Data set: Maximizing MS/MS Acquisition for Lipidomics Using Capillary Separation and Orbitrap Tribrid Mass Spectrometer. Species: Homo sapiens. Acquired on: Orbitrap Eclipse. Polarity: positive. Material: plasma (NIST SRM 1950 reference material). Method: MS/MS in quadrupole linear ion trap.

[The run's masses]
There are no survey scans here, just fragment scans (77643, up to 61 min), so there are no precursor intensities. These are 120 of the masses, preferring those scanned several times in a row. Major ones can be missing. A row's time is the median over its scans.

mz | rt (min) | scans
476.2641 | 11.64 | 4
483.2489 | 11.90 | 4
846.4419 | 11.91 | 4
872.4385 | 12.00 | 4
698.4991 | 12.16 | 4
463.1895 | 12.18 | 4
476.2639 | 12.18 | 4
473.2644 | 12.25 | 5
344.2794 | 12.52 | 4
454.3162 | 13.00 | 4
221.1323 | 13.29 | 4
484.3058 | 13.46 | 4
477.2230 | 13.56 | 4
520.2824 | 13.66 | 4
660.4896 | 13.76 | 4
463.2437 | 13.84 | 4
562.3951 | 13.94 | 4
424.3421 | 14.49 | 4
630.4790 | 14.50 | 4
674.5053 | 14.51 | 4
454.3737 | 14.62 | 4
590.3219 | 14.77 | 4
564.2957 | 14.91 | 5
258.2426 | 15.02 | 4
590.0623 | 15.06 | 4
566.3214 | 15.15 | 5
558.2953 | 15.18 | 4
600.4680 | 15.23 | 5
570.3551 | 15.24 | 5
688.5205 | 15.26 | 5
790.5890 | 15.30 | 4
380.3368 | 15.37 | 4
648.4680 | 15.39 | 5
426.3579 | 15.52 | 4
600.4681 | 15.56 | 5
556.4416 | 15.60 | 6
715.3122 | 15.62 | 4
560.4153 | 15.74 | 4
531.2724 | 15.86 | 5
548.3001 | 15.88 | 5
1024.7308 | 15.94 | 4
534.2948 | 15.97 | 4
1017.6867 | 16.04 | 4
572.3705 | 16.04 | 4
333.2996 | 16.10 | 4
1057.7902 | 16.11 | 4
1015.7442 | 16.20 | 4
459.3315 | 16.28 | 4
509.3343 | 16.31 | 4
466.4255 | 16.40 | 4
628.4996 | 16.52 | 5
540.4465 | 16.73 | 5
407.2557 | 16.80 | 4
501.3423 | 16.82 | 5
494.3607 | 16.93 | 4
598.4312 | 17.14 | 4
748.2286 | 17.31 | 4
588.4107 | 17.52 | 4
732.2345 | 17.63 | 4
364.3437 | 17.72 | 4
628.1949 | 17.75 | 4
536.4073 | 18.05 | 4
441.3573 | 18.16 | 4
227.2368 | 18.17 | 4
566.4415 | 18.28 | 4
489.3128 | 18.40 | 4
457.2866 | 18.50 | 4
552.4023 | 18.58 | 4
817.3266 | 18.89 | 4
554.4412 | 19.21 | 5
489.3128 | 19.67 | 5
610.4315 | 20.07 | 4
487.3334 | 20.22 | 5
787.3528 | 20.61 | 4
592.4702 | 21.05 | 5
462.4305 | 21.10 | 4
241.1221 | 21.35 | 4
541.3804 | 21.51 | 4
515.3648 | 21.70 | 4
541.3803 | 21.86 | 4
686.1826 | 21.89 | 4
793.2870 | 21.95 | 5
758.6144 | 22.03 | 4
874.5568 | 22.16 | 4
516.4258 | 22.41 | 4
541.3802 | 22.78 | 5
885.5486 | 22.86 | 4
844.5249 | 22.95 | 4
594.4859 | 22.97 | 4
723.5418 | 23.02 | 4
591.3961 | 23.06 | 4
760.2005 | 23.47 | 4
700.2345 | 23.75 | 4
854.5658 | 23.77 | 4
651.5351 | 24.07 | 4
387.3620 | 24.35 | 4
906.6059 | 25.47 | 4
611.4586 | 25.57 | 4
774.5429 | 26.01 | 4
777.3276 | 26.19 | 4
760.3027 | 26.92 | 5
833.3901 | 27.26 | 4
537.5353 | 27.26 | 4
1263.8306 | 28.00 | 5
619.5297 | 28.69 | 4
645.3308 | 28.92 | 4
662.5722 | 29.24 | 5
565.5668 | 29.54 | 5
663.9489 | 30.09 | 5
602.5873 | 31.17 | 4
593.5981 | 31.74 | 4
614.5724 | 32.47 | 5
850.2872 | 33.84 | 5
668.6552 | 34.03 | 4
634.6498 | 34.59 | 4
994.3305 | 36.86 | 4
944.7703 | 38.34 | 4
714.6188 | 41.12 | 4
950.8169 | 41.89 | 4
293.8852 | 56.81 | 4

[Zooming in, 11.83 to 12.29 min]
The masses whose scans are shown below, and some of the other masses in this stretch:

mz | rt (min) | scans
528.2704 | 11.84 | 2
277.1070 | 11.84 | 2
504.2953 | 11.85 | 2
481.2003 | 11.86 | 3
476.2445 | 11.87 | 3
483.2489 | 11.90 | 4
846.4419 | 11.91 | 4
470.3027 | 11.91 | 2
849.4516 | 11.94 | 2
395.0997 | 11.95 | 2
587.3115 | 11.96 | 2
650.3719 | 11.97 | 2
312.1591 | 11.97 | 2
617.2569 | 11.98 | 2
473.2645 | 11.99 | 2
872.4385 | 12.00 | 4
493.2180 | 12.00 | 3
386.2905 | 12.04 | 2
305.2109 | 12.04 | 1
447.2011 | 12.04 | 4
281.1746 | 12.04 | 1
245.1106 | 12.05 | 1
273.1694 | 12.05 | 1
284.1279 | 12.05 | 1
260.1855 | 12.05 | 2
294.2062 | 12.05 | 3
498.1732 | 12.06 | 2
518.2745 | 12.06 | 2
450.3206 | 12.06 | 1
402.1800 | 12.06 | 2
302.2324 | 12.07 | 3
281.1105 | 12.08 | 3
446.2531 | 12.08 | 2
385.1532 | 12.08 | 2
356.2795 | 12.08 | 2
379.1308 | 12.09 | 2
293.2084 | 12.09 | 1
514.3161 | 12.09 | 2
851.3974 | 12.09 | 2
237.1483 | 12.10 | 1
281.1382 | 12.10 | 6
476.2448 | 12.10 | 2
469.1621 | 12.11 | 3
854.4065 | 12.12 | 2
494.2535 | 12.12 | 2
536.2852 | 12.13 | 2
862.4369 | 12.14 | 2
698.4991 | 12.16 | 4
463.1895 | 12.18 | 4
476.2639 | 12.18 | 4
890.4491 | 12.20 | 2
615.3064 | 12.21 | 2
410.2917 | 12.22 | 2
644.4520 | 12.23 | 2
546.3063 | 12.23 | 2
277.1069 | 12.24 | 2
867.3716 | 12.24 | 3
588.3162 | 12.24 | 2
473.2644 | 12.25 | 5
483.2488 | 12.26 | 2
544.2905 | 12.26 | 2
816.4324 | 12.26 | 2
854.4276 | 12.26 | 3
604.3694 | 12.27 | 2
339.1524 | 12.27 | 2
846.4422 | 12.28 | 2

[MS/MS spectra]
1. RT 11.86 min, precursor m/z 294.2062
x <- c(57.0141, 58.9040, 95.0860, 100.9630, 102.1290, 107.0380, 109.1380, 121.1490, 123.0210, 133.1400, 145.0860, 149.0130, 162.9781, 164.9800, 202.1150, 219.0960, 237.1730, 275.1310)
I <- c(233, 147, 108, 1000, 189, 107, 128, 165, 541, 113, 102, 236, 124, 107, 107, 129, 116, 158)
Tentative composition C17H28NO3+. Some main peaks are unassigned, so the spectrum may be mixed.

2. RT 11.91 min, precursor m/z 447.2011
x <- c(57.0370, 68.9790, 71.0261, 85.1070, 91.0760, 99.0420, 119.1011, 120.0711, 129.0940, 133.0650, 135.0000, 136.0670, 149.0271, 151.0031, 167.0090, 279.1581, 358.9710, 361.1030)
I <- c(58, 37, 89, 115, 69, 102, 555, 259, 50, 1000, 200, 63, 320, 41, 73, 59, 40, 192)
Tentative composition C24H31O8+. Some main peaks are unassigned, so the spectrum may be mixed.

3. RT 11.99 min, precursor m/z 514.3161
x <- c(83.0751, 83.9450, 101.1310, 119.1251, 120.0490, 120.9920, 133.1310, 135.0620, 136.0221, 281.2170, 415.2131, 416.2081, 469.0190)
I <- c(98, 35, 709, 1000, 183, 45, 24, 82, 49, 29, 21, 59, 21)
Tentative composition C30H44NO6+. A better scan would help confirm this. Some main peaks are unassigned, so the spectrum may be mixed.

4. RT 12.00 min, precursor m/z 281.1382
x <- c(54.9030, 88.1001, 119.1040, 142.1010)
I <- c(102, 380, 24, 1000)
Ion formula C15H21O5+; adduct and structure open. A better scan would help confirm this. Some main peaks are unassigned, so the spectrum may be mixed.

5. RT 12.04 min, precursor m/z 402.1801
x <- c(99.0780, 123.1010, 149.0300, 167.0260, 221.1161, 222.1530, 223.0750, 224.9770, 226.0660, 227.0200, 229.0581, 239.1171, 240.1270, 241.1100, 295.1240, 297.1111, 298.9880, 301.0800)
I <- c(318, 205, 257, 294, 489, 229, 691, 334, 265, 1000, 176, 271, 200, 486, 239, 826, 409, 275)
Neutral losses: C6H10O5 to 240.1270.

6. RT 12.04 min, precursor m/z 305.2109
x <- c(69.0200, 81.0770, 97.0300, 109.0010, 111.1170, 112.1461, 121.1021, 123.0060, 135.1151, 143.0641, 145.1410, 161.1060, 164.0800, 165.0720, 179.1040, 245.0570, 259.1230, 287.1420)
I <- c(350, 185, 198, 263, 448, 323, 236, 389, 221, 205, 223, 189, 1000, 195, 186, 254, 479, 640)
Unknown.

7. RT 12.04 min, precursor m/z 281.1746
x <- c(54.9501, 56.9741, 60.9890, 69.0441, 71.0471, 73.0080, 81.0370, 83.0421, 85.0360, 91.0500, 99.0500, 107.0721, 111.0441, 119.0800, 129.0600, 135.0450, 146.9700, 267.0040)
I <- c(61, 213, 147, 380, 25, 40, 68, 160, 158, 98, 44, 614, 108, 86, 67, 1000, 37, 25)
Unknown.

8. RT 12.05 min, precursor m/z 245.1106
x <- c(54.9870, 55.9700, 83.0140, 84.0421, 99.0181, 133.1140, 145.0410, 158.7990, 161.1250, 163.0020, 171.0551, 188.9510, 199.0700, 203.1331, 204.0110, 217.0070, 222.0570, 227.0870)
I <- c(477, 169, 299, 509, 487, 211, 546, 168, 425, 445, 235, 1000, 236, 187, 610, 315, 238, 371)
No annotation.

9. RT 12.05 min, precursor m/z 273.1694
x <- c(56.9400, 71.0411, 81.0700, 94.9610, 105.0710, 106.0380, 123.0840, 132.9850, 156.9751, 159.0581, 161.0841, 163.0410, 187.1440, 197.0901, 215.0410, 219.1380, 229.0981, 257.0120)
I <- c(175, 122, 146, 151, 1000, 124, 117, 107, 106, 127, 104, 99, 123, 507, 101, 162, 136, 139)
Neutral losses: 3 H2O to 219.1380.

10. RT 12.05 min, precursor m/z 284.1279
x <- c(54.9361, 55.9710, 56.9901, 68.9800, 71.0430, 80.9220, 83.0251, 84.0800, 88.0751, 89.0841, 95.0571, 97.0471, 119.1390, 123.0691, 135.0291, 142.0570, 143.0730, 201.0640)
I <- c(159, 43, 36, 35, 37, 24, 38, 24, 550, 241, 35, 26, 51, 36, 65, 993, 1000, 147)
Tentative composition C17H18NO3+.
Peak assignments: 88.0751: C4H10NO+ (loss of C13H8O2) | 143.0730: C10H9N+•

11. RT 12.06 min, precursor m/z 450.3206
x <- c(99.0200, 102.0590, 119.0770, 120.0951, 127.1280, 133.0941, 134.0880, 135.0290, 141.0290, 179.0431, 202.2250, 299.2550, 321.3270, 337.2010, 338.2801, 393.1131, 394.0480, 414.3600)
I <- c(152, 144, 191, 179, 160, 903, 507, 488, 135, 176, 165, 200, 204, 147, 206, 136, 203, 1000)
Unknown.

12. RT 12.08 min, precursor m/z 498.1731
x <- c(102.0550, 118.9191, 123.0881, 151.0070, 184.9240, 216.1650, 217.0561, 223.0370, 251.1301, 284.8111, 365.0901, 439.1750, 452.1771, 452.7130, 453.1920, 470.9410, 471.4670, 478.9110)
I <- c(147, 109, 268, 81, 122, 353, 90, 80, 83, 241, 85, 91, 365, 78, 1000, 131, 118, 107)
No annotation.

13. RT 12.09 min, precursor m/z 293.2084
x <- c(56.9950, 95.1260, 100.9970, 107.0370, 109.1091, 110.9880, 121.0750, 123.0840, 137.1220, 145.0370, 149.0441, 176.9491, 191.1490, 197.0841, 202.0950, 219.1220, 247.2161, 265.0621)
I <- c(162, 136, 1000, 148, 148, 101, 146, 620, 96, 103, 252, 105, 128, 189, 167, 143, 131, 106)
Tentative composition C16H30NaO3+. Another ion of the same compound would help confirm this. Some main peaks are unassigned, so the spectrum may be mixed.

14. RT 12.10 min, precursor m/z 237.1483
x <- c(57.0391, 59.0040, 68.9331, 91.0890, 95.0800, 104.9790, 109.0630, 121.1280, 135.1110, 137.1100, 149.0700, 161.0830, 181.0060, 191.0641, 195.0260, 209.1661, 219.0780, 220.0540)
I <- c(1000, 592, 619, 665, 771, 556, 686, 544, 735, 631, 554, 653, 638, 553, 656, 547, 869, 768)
Neutral losses: C6H10O4 to 91.0890.

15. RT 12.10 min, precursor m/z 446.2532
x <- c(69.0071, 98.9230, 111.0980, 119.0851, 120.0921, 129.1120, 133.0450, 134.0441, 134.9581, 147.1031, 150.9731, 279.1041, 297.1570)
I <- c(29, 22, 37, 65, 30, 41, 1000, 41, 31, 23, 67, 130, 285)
Tentative composition C25H36NO6+. A better scan would help confirm this. Some main peaks are unassigned, so the spectrum may be mixed.

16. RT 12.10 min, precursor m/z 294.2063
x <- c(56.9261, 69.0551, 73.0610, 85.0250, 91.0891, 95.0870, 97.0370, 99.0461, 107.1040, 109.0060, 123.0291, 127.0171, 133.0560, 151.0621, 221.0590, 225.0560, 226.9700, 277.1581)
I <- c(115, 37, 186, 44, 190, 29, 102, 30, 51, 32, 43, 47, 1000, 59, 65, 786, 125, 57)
Tentative composition C17H28NO3+. Some main peaks are unassigned, so the spectrum may be mixed.

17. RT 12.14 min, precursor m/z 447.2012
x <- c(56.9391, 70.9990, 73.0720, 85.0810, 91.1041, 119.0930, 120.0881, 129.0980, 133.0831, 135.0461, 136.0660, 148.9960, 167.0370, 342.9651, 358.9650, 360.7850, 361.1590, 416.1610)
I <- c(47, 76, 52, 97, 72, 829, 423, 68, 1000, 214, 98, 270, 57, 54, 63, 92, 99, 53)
Tentative composition C24H31O8+. A better scan would help confirm this. Some main peaks are unassigned, so the spectrum may be mixed.

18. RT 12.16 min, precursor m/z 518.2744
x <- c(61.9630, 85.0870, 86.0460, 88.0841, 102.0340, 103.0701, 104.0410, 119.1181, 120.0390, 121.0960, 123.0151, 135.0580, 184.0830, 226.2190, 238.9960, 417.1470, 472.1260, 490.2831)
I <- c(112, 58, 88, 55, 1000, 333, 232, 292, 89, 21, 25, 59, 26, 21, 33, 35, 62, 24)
No confident match or formula.

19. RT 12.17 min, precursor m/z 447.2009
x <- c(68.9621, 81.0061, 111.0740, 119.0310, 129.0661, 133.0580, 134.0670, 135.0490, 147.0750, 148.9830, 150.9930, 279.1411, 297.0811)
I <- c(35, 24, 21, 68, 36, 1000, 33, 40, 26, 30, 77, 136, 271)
Tentative composition C24H31O8+. A better scan would help confirm this. Some main peaks are unassigned, so the spectrum may be mixed.

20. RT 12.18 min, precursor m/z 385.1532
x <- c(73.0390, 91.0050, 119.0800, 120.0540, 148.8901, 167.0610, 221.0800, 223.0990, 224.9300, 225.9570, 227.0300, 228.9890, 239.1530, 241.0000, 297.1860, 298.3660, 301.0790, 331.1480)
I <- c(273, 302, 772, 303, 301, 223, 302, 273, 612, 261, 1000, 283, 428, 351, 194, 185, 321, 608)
Neutral losses: C6H10O5 to 223.0990.

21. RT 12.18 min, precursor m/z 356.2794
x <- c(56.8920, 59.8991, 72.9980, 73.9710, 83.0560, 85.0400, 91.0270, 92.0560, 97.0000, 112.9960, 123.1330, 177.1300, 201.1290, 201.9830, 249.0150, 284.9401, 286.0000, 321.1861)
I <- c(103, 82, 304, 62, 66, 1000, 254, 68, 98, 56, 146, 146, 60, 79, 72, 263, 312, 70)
Tentative composition C20H38NO4+. A better scan would help confirm this. Some main peaks are unassigned, so the spectrum may be mixed.

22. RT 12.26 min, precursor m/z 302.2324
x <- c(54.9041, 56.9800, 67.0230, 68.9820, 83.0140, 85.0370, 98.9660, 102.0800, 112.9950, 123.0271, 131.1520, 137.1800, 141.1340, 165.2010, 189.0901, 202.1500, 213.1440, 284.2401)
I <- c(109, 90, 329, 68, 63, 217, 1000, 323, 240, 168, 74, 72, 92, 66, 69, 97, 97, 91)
Ion formula C16H32NO4+; adduct and structure open. A better scan would help confirm this. Some main peaks are unassigned, so the spectrum may be mixed.

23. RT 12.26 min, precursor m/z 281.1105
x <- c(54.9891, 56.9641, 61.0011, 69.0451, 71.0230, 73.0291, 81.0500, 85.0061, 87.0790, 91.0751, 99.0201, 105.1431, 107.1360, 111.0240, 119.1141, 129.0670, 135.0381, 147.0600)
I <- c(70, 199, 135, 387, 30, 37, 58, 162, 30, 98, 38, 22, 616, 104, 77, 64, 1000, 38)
No annotation.

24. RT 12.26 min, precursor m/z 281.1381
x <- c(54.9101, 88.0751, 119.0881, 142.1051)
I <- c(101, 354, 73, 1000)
Tentative composition C15H21O5+. A better scan would help confirm this. Some main peaks are unassigned, so the spectrum may be mixed.

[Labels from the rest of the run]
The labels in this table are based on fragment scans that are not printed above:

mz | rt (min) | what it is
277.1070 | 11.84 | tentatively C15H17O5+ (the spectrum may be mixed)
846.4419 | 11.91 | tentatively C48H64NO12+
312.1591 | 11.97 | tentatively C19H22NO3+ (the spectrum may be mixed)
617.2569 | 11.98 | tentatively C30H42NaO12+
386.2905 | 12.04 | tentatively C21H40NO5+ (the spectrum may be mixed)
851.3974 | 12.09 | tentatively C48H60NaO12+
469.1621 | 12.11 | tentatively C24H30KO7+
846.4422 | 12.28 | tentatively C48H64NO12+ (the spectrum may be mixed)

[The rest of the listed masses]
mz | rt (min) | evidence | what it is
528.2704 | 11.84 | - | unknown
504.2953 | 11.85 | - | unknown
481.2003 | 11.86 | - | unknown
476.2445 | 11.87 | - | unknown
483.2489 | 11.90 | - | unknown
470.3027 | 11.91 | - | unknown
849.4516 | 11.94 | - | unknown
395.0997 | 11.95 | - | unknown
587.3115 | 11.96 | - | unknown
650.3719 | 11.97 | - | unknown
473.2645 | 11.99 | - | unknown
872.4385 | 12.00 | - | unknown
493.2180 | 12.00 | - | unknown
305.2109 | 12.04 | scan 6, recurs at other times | unknown (perhaps background, or a peak's tail)
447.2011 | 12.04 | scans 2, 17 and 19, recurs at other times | tentatively C24H31O8+ (the spectrum may be mixed) (perhaps background, or a peak's tail)
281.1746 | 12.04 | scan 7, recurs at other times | unknown (perhaps background, or a peak's tail)
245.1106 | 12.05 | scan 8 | unknown
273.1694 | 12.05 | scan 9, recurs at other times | unknown (perhaps background, or a peak's tail)
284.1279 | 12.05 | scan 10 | tentatively C17H18NO3+
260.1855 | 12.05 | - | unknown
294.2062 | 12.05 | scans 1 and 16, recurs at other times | tentatively C17H28NO3+ (the spectrum may be mixed) (perhaps background, or a peak's tail)
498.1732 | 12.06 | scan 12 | unknown
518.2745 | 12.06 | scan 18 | unknown
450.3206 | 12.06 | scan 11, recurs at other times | unknown (perhaps background, or a peak's tail)
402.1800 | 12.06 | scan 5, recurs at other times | unknown (perhaps background, or a peak's tail)
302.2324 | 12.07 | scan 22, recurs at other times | probably C16H32NO4+ (the spectrum may be mixed) (perhaps background, or a peak's tail)
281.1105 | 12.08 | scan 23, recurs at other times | unknown (perhaps background, or a peak's tail)
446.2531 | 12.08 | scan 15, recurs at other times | tentatively C25H36NO6+ (the spectrum may be mixed) (perhaps background, or a peak's tail)
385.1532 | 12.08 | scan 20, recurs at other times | unknown (perhaps background, or a peak's tail)
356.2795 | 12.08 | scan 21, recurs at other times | tentatively C20H38NO4+ (the spectrum may be mixed) (perhaps background, or a peak's tail)
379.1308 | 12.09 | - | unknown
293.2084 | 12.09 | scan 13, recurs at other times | tentatively C16H30NaO3+ (the spectrum may be mixed) (perhaps background, or a peak's tail)
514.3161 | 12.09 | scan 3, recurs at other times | tentatively C30H44NO6+ (the spectrum may be mixed) (perhaps background, or a peak's tail)
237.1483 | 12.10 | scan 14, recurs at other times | unknown (perhaps background, or a peak's tail)
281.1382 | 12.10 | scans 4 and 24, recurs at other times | probably C15H21O5+ (the spectrum may be mixed) (perhaps background, or a peak's tail)
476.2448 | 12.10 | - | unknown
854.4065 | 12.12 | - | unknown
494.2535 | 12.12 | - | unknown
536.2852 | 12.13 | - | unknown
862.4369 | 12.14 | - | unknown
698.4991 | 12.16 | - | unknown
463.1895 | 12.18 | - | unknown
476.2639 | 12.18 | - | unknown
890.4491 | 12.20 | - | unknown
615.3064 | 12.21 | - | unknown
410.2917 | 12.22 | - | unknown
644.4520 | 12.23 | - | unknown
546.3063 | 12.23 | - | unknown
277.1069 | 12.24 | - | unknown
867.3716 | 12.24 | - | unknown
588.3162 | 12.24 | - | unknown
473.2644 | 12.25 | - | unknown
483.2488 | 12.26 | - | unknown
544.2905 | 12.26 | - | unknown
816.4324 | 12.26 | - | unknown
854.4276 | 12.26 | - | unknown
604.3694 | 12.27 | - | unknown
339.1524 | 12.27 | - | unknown